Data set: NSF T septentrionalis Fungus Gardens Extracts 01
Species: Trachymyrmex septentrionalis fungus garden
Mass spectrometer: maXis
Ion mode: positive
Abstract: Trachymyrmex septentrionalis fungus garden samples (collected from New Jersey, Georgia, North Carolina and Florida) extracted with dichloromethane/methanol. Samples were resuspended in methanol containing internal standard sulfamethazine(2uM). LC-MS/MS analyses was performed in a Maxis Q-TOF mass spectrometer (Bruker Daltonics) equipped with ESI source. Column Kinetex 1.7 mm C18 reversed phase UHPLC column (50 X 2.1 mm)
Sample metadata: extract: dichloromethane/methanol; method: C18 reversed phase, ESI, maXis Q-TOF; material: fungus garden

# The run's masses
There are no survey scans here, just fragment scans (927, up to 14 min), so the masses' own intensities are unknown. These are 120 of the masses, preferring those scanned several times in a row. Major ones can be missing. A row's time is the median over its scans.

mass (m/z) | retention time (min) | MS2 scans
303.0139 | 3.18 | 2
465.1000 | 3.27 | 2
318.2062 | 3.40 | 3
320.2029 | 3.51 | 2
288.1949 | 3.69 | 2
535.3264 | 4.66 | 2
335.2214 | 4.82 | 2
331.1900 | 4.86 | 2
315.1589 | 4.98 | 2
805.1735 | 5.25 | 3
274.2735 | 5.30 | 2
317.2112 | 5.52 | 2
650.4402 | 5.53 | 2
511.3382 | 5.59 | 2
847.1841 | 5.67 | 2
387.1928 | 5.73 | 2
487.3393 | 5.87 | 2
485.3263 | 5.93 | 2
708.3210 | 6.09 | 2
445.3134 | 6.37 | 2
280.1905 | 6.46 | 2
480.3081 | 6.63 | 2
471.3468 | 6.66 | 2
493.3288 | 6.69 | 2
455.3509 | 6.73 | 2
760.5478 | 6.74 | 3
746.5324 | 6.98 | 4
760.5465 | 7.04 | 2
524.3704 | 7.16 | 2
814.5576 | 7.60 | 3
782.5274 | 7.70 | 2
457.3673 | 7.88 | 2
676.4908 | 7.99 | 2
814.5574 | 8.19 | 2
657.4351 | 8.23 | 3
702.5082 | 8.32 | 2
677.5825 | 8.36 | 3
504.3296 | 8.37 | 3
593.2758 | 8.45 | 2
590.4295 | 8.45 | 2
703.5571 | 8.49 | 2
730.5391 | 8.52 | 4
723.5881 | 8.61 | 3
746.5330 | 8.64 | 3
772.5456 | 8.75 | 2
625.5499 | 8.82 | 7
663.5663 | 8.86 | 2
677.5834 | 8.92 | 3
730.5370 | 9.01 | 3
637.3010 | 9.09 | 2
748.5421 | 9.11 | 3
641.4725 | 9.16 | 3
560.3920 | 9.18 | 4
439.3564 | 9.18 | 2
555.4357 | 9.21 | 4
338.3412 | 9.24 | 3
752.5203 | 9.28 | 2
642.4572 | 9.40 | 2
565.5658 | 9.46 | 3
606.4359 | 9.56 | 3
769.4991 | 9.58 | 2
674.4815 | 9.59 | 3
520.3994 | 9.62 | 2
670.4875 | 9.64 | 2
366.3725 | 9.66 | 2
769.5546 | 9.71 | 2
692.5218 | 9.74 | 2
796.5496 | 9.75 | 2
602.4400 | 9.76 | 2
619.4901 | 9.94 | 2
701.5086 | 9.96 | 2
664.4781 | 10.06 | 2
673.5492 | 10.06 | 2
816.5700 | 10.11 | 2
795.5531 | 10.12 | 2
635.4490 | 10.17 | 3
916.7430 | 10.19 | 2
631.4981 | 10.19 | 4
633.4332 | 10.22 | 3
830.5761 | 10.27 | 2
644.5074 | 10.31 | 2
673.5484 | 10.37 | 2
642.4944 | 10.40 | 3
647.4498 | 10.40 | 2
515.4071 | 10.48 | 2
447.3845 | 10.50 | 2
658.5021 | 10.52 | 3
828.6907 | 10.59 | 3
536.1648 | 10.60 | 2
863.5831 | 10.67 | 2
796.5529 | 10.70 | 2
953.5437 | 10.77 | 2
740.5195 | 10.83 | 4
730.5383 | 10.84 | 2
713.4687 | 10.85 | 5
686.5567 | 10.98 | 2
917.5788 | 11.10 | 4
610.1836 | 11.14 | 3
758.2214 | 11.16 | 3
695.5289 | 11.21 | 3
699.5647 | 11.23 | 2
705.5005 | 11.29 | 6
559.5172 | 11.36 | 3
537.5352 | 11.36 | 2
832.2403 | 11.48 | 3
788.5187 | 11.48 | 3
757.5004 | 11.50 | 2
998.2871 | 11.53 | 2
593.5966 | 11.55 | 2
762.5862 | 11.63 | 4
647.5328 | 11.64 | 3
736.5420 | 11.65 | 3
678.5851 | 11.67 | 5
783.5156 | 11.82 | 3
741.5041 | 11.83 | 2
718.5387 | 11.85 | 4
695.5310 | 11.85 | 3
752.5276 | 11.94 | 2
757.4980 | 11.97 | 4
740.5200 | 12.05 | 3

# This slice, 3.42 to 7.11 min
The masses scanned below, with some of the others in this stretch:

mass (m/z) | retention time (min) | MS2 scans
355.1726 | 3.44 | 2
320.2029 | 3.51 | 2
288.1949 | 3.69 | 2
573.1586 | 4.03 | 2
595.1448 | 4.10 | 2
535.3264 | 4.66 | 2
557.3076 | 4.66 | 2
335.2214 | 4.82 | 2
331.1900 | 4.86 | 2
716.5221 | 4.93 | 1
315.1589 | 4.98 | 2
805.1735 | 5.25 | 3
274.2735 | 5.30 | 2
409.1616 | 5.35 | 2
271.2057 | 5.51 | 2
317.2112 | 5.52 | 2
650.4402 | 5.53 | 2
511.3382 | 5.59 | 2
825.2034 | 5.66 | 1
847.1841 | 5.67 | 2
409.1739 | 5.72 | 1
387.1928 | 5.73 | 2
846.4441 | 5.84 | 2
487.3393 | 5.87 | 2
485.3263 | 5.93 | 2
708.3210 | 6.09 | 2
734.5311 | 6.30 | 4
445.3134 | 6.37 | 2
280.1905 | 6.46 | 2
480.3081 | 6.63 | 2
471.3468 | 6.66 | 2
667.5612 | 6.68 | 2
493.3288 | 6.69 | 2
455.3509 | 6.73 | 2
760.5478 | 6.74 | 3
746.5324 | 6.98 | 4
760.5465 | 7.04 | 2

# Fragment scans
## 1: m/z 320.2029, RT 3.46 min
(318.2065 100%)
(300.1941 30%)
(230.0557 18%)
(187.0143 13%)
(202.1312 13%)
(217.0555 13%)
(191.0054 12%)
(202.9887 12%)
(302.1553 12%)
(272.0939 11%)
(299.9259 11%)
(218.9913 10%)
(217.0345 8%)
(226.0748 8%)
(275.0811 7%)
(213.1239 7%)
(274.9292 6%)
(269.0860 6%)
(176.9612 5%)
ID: Best ion formula, uncertain: C19H28NO3+. The selected precursor is its M+2 isotope peak. Estimated probability 0.76.

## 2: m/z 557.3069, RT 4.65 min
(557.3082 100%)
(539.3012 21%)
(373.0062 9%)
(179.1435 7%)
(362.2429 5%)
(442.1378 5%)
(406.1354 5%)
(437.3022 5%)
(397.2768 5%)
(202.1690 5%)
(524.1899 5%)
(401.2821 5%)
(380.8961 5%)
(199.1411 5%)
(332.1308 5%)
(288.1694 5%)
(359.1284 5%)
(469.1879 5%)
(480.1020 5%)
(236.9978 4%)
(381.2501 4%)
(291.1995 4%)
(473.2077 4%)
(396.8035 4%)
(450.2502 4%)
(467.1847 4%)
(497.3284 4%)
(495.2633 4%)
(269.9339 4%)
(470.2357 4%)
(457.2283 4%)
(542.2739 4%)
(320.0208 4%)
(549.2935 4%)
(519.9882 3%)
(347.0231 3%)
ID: Best ion formula, uncertain: C30H46NaO8+. Another ion of the same compound would help confirm this.

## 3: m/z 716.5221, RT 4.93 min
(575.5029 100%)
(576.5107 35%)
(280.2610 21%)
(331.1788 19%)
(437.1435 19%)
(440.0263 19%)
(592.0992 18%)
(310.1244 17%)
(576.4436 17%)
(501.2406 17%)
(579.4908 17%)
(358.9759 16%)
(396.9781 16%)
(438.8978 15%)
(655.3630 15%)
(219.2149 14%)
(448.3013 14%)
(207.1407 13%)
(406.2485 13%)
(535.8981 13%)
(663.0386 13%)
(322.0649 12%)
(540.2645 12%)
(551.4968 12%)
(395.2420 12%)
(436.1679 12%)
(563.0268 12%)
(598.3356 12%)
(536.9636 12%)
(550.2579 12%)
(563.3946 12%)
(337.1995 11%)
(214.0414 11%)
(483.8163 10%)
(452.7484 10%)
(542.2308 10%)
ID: Level 3: PE 34:2 | C39H74NO8P | [M+H]+.
Assigned peaks:
579.4908: C36H68O3P+ (loss of C3H7NO5)
576.5107: C33H71NO4P+ (loss of C6H4O4)
575.5029: C37H67O4+ (loss of C2H8NO4P)
337.1995: C19H29O5+
331.1788: C19H25NO4+•

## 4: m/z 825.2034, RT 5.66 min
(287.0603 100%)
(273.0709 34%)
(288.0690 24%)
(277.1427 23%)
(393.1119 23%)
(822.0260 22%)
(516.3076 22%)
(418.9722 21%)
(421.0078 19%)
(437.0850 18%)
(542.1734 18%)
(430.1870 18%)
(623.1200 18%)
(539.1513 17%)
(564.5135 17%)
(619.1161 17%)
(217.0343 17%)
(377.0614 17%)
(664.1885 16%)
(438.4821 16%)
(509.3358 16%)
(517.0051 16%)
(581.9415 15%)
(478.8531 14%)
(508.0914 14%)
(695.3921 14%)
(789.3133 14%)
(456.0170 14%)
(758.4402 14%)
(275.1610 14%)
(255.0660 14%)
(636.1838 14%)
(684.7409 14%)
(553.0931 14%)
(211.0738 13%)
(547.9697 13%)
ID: Best ion formula, uncertain: C43H37O17+.

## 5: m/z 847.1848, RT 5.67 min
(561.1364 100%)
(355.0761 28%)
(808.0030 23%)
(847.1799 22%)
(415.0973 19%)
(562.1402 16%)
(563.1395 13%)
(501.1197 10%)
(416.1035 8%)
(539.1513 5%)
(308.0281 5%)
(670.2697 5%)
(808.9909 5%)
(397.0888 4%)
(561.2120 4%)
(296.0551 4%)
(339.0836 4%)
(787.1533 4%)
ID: Tentatively CC(=O)OC1C(COC(=O)C=Cc2ccc(O)cc2)OC(Oc2c(-c3ccc(O)cc3)oc3cc(O)cc(O)c3c2=O)C(OC(=O)C=Cc2ccc(O)cc2)C1OC(C)=O or a related isomer (C43H36O17, [M+Na]+). Estimated probability 0.51. Class: Flavonoids.
Assigned peaks:
847.1799: C43H36NaO17+ precursor
415.0973: C28H15O4+
397.0888: C19H18NaO8+
339.0836: C17H16NaO6+
Chance of each structure for C43H36O17 [M+Na]+:
CC(=O)OC1C(COC(=O)C=Cc2ccc(O)cc2)OC(Oc2c(-c3ccc(O)cc3)oc3cc(O)cc(O)c3c2=O)C(OC(=O)C=Cc2ccc(O)cc2)C1OC(C)=O, p=37%
CC(=O)OC1C(Oc2c(-c3ccc(O)cc3)oc3cc(O)cc(O)c3c2=O)OC(COC(=O)C=Cc2ccc(O)cc2)C(OC(=O)C=Cc2ccc(O)cc2)C1OC(C)=O, p=14%
CC(=O)OCC1OC(Oc2c(-c3ccc(O)cc3)oc3cc(O)cc(O)c3c2=O)C(OC(=O)C=Cc2ccc(O)cc2)C(OC(C)=O)C1OC(=O)C=Cc1ccc(O)cc1, p=13%
something else, p=36%

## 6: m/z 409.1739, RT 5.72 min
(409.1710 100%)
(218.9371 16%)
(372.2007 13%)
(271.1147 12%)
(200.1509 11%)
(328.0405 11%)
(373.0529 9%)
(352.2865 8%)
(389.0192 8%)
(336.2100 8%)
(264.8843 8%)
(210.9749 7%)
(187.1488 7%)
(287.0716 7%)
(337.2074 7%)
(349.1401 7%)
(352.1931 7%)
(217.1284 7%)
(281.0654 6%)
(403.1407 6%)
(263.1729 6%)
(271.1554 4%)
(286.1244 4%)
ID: Best ion formula, uncertain: C21H26N2NaO5+. Another ion of the same compound would help confirm this.

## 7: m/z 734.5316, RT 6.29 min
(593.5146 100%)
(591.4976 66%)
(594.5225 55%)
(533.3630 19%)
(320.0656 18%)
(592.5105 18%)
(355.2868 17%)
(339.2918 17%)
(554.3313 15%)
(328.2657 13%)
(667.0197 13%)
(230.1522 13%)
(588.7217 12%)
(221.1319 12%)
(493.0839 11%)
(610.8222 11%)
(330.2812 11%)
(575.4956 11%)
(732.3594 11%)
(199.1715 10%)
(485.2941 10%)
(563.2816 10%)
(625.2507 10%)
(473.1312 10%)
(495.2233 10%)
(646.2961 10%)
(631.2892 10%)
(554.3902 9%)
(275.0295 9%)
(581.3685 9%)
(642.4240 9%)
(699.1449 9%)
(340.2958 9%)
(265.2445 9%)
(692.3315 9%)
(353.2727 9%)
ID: Best ion formula, uncertain: C39H77NO9P+. Estimated probability 0.69. Class: Glycerophospholipids.
Assigned peaks:
594.5225: C33H73NO5P+ (loss of C6H4O4)
593.5146: C37H69O5+ (loss of C2H8NO4P)
591.4976: C37H67O5+
355.2868: C24H37NO+•
339.2918: C24H37N+•
320.0656: C12H17O8P+•
221.1319: C17H17+

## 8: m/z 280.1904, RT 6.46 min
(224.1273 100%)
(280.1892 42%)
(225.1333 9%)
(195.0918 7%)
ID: Likely formula C16H25NO3 ([M+H]+, ion C16H26NO3+). A better scan would help confirm this. Estimated probability 0.72.
Assigned peaks:
280.1892: C16H26NO3+ precursor
224.1273: C12H18NO3+ (loss of C4H8)

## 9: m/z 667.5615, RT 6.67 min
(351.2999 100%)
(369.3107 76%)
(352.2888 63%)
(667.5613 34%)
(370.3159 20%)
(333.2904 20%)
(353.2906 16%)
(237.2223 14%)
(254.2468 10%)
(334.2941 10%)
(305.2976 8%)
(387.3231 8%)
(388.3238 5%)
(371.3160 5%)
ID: Likely formula C39H74N2O6 ([M+H]+, ion C39H75N2O6+). Estimated probability 0.71.
Assigned peaks:
667.5613: C39H75N2O6+ precursor
387.3231: C21H43N2O4+
369.3107: C21H41N2O3+
351.2999: C21H39N2O2+
333.2904: C21H37N2O+
254.2468: C16H32NO+

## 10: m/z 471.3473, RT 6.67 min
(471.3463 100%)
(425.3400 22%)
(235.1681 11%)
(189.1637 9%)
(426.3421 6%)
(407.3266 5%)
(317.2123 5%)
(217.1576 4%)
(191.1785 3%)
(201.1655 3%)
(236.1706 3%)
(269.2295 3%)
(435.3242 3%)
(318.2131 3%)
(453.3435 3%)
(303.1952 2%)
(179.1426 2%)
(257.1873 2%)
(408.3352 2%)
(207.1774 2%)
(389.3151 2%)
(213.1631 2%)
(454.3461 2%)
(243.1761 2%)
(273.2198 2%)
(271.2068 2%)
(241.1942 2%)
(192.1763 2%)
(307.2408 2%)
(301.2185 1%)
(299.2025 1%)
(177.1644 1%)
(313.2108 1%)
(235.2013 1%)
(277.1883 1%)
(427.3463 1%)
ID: [M+H]+ of C30H46O4; best candidate, uncertain: enoxolone, CC1(C(=O)O)CCC2(C)CCC3(C)C(=CC(=O)C4C5(C)CCC(O)C(C)(C)C5CCC43C)C2C1. Estimated probability 0.57.
Assigned peaks:
471.3463: C30H47O4+ precursor
435.3242: C30H43O2+ (loss of 2 H2O)
425.3400: C29H45O2+ (loss of CH2O2)
317.2123: C20H29O3+ (loss of C10H18O)
307.2408: C23H31+ (loss of C7H16O4)
303.1952: C19H27O3+ (loss of C11H20O)
273.2198: C19H29O+ (loss of C11H18O3)
241.1942: C18H25+
235.1681: C15H23O2+
217.1576: C15H21O+
213.1631: C16H21+
191.1785: C14H23+
189.1637: C14H21+
179.1426: C12H19O+
177.1644: C13H21+
Chance of each structure for C30H46O4 [M+H]+:
enoxolone, CC1(C(=O)O)CCC2(C)CCC3(C)C(=CC(=O)C4C5(C)CCC(O)C(C)(C)C5CCC43C)C2C1, p=57%
Obtusilin, CC1CCC2(C(=O)O)CCC3(C)C(=CC(=O)C4C5(C)CCC(O)C(C)(C)C5CCC43C)C2C1C, p=7%
CC1(C)CCC2(C(=O)O)CCC3(C)C(=CC(=O)C4C5(C)CCC(O)C(C)(C)C5CCC43C)C2C1, p=5%
something else, p=31%

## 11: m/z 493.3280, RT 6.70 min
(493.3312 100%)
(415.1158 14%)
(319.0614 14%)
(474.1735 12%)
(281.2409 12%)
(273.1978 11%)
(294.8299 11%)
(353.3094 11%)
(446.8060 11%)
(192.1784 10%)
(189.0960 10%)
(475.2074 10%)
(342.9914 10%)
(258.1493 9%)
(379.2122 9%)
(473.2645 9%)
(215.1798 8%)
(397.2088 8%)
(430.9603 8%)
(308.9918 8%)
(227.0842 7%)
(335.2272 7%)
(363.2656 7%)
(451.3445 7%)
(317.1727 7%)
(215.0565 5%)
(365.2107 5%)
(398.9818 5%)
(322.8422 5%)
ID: Elutes with scan 10, and together they fit one molecule, C30H46O4, as [M+H]+ there and [M+Na]+ here. That would make the ion C30H46NaO4+.

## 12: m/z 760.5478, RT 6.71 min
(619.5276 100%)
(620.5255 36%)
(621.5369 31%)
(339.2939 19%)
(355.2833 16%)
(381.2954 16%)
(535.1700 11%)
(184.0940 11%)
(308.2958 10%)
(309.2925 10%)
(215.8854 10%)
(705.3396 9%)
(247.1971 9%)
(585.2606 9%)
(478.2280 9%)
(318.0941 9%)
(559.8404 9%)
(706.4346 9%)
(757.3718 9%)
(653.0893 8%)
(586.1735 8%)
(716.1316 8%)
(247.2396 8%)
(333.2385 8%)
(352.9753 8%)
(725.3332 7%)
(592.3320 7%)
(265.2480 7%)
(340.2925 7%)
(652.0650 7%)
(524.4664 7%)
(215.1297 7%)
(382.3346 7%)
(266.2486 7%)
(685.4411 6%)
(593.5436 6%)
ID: Likely formula C41H78NO9P ([M+H]+, ion C41H79NO9P+). Estimated probability 0.82. Class: Glycerophospholipids.
Assigned peaks:
621.5369: C39H74O3P+ (loss of C2H5NO6)
620.5255: C38H70NO5+ (loss of C3H9O4P)
619.5276: C39H71O5+ (loss of C2H8NO4P)
524.4664: C32H62NO4+
355.2833: C21H39O4+
318.0941: C9H21NO9P+
308.2958: C20H38NO+
266.2486: C17H32NO+

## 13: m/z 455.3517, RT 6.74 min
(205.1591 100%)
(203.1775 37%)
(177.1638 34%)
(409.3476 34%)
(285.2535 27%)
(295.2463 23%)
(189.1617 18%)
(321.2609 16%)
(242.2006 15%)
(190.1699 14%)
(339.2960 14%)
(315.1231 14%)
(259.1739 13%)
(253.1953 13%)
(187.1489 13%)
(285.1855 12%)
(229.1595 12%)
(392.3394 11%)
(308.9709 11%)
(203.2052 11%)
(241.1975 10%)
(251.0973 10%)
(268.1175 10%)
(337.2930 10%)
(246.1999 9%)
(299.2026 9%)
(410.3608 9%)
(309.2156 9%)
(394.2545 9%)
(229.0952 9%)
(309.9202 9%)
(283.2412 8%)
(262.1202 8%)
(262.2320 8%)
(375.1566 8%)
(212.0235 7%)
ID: Composition C30H47O3+; not identified further.

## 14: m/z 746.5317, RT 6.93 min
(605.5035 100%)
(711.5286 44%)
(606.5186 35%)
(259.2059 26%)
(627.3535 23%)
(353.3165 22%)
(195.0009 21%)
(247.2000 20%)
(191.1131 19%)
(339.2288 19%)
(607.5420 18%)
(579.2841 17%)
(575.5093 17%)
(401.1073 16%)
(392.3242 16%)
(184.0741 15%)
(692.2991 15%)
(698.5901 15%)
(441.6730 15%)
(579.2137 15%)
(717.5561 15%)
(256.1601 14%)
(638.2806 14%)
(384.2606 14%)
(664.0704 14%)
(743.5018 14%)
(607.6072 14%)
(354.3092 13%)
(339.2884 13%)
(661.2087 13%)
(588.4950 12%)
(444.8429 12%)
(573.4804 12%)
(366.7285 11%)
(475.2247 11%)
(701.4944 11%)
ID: Best ion formula, uncertain: C40H77NO9P+.

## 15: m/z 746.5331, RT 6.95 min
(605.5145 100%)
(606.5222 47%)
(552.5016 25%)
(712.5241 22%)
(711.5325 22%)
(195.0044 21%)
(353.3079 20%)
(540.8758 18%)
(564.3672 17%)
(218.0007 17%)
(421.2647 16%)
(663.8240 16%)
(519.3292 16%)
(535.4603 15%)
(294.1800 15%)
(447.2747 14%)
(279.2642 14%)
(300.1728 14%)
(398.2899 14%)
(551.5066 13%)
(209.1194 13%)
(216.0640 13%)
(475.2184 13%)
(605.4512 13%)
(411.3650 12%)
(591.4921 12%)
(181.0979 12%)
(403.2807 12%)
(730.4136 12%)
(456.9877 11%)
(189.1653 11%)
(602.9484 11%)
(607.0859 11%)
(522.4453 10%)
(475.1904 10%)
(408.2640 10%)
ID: Best ion formula, uncertain: C40H77NO9P+. Estimated probability 0.57.
Assigned peaks:
606.5222: C34H73NO5P+ (loss of C6H4O4)
605.5145: C38H69O5+ (loss of C2H8NO4P)
605.4512: C33H66O7P+ (loss of C7H11NO2)
591.4921: C37H68O3P+ (loss of C3H9NO6)
564.3672: C28H55NO8P+ (loss of C12H22O)
551.5066: C38H65NO+•
535.4603: C33H61NO4+•
408.2640: C23H39NO3P+
398.2899: C22H40NO5+
353.3079: C25H39N+•
300.1728: C15H27NO3P+
216.0640: C5H15NO6P+
209.1194: C15H15N+•
195.0044: C5H8O6P+
181.0979: C7H18O3P+

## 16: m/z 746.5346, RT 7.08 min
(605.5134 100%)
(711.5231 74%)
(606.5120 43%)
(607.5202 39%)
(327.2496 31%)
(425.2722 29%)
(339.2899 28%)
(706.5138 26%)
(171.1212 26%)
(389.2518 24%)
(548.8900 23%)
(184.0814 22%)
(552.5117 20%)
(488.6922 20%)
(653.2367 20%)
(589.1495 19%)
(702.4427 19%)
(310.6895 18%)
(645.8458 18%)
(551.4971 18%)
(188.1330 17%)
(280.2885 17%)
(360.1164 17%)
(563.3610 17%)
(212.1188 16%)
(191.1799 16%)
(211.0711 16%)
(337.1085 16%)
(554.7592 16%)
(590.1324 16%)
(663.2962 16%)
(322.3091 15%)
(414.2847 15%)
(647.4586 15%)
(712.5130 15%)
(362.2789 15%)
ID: Best ion formula, uncertain: C40H77NO9P+. A better scan would help confirm this.

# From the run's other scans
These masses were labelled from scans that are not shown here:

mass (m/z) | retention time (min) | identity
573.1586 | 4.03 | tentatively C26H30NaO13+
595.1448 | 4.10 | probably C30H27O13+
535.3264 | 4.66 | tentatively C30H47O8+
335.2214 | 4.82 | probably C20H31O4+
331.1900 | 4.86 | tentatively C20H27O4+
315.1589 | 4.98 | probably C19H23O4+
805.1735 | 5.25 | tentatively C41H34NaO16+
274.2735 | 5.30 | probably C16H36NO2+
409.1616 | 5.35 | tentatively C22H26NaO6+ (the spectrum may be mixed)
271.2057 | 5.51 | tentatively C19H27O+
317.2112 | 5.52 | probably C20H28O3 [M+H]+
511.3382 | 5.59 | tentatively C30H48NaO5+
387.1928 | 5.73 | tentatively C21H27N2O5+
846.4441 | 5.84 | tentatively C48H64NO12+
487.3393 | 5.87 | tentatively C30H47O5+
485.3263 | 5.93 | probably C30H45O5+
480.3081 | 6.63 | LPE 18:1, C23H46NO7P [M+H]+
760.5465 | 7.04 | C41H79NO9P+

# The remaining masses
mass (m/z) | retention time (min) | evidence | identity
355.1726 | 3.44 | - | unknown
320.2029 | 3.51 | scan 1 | perhaps an isotope peak of C19H28NO3+
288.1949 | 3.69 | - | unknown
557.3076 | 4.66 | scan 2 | tentatively C30H46NaO8+
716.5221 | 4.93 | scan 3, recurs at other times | PE 34:2, C39H74NO8P [M+H]+ (perhaps background, or a peak's tail)
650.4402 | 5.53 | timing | probably [2M+NH4]+ of the molecule that gives 317.2112 (C20H28O3)
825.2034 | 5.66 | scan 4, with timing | probably [M+H]+ of the molecule that gives 847.1841 (C43H36O17)
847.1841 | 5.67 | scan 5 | tentatively CC(=O)OC1C(COC(=O)C=Cc2ccc(O)cc2)OC(Oc2c(-c3ccc(O)cc3)oc3cc(O)cc(O)c3c2=O)C(OC(=O)C=Cc2ccc(O)cc2)C1OC(C)=O or an isomer, C43H36O17 [M+Na]+
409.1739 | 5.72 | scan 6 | tentatively C21H26N2NaO5+
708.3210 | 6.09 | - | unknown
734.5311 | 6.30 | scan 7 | tentatively C39H77NO9P+
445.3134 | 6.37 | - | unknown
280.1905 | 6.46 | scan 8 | probably C16H25NO3 [M+H]+
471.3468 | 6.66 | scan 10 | tentatively enoxolone, C30H46O4 [M+H]+
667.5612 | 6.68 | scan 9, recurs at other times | probably C39H74N2O6 [M+H]+ (perhaps background, or a peak's tail)
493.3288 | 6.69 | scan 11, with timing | probably [M+Na]+ of the molecule that gives 471.3468 (tentatively enoxolone)
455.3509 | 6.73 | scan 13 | probably C30H47O3+
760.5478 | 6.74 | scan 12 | probably C41H78NO9P [M+H]+
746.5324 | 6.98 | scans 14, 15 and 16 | tentatively C40H77NO9P+

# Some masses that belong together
- At 5.52 min, 2 masses probably come from one molecule, C20H28O3: 317.2112 [M+H]+ and 650.4402 [2M+NH4]+.
- At 5.67 min, 2 masses probably come from one molecule, tentatively CC(=O)OC1C(COC(=O)C=Cc2ccc(O)cc2)OC(Oc2c(-c3ccc(O)cc3)oc3cc(O)cc(O)c3c2=O)C(OC(=O)C=Cc2ccc(O)cc2)C1OC(C)=O or an isomer (C43H36O17): 847.1841 [M+Na]+ and 825.2034 [M+H]+.
- At 6.66 min, 2 masses probably come from one molecule, tentatively enoxolone (C30H46O4): 471.3468 [M+H]+ and 493.3288 [M+Na]+.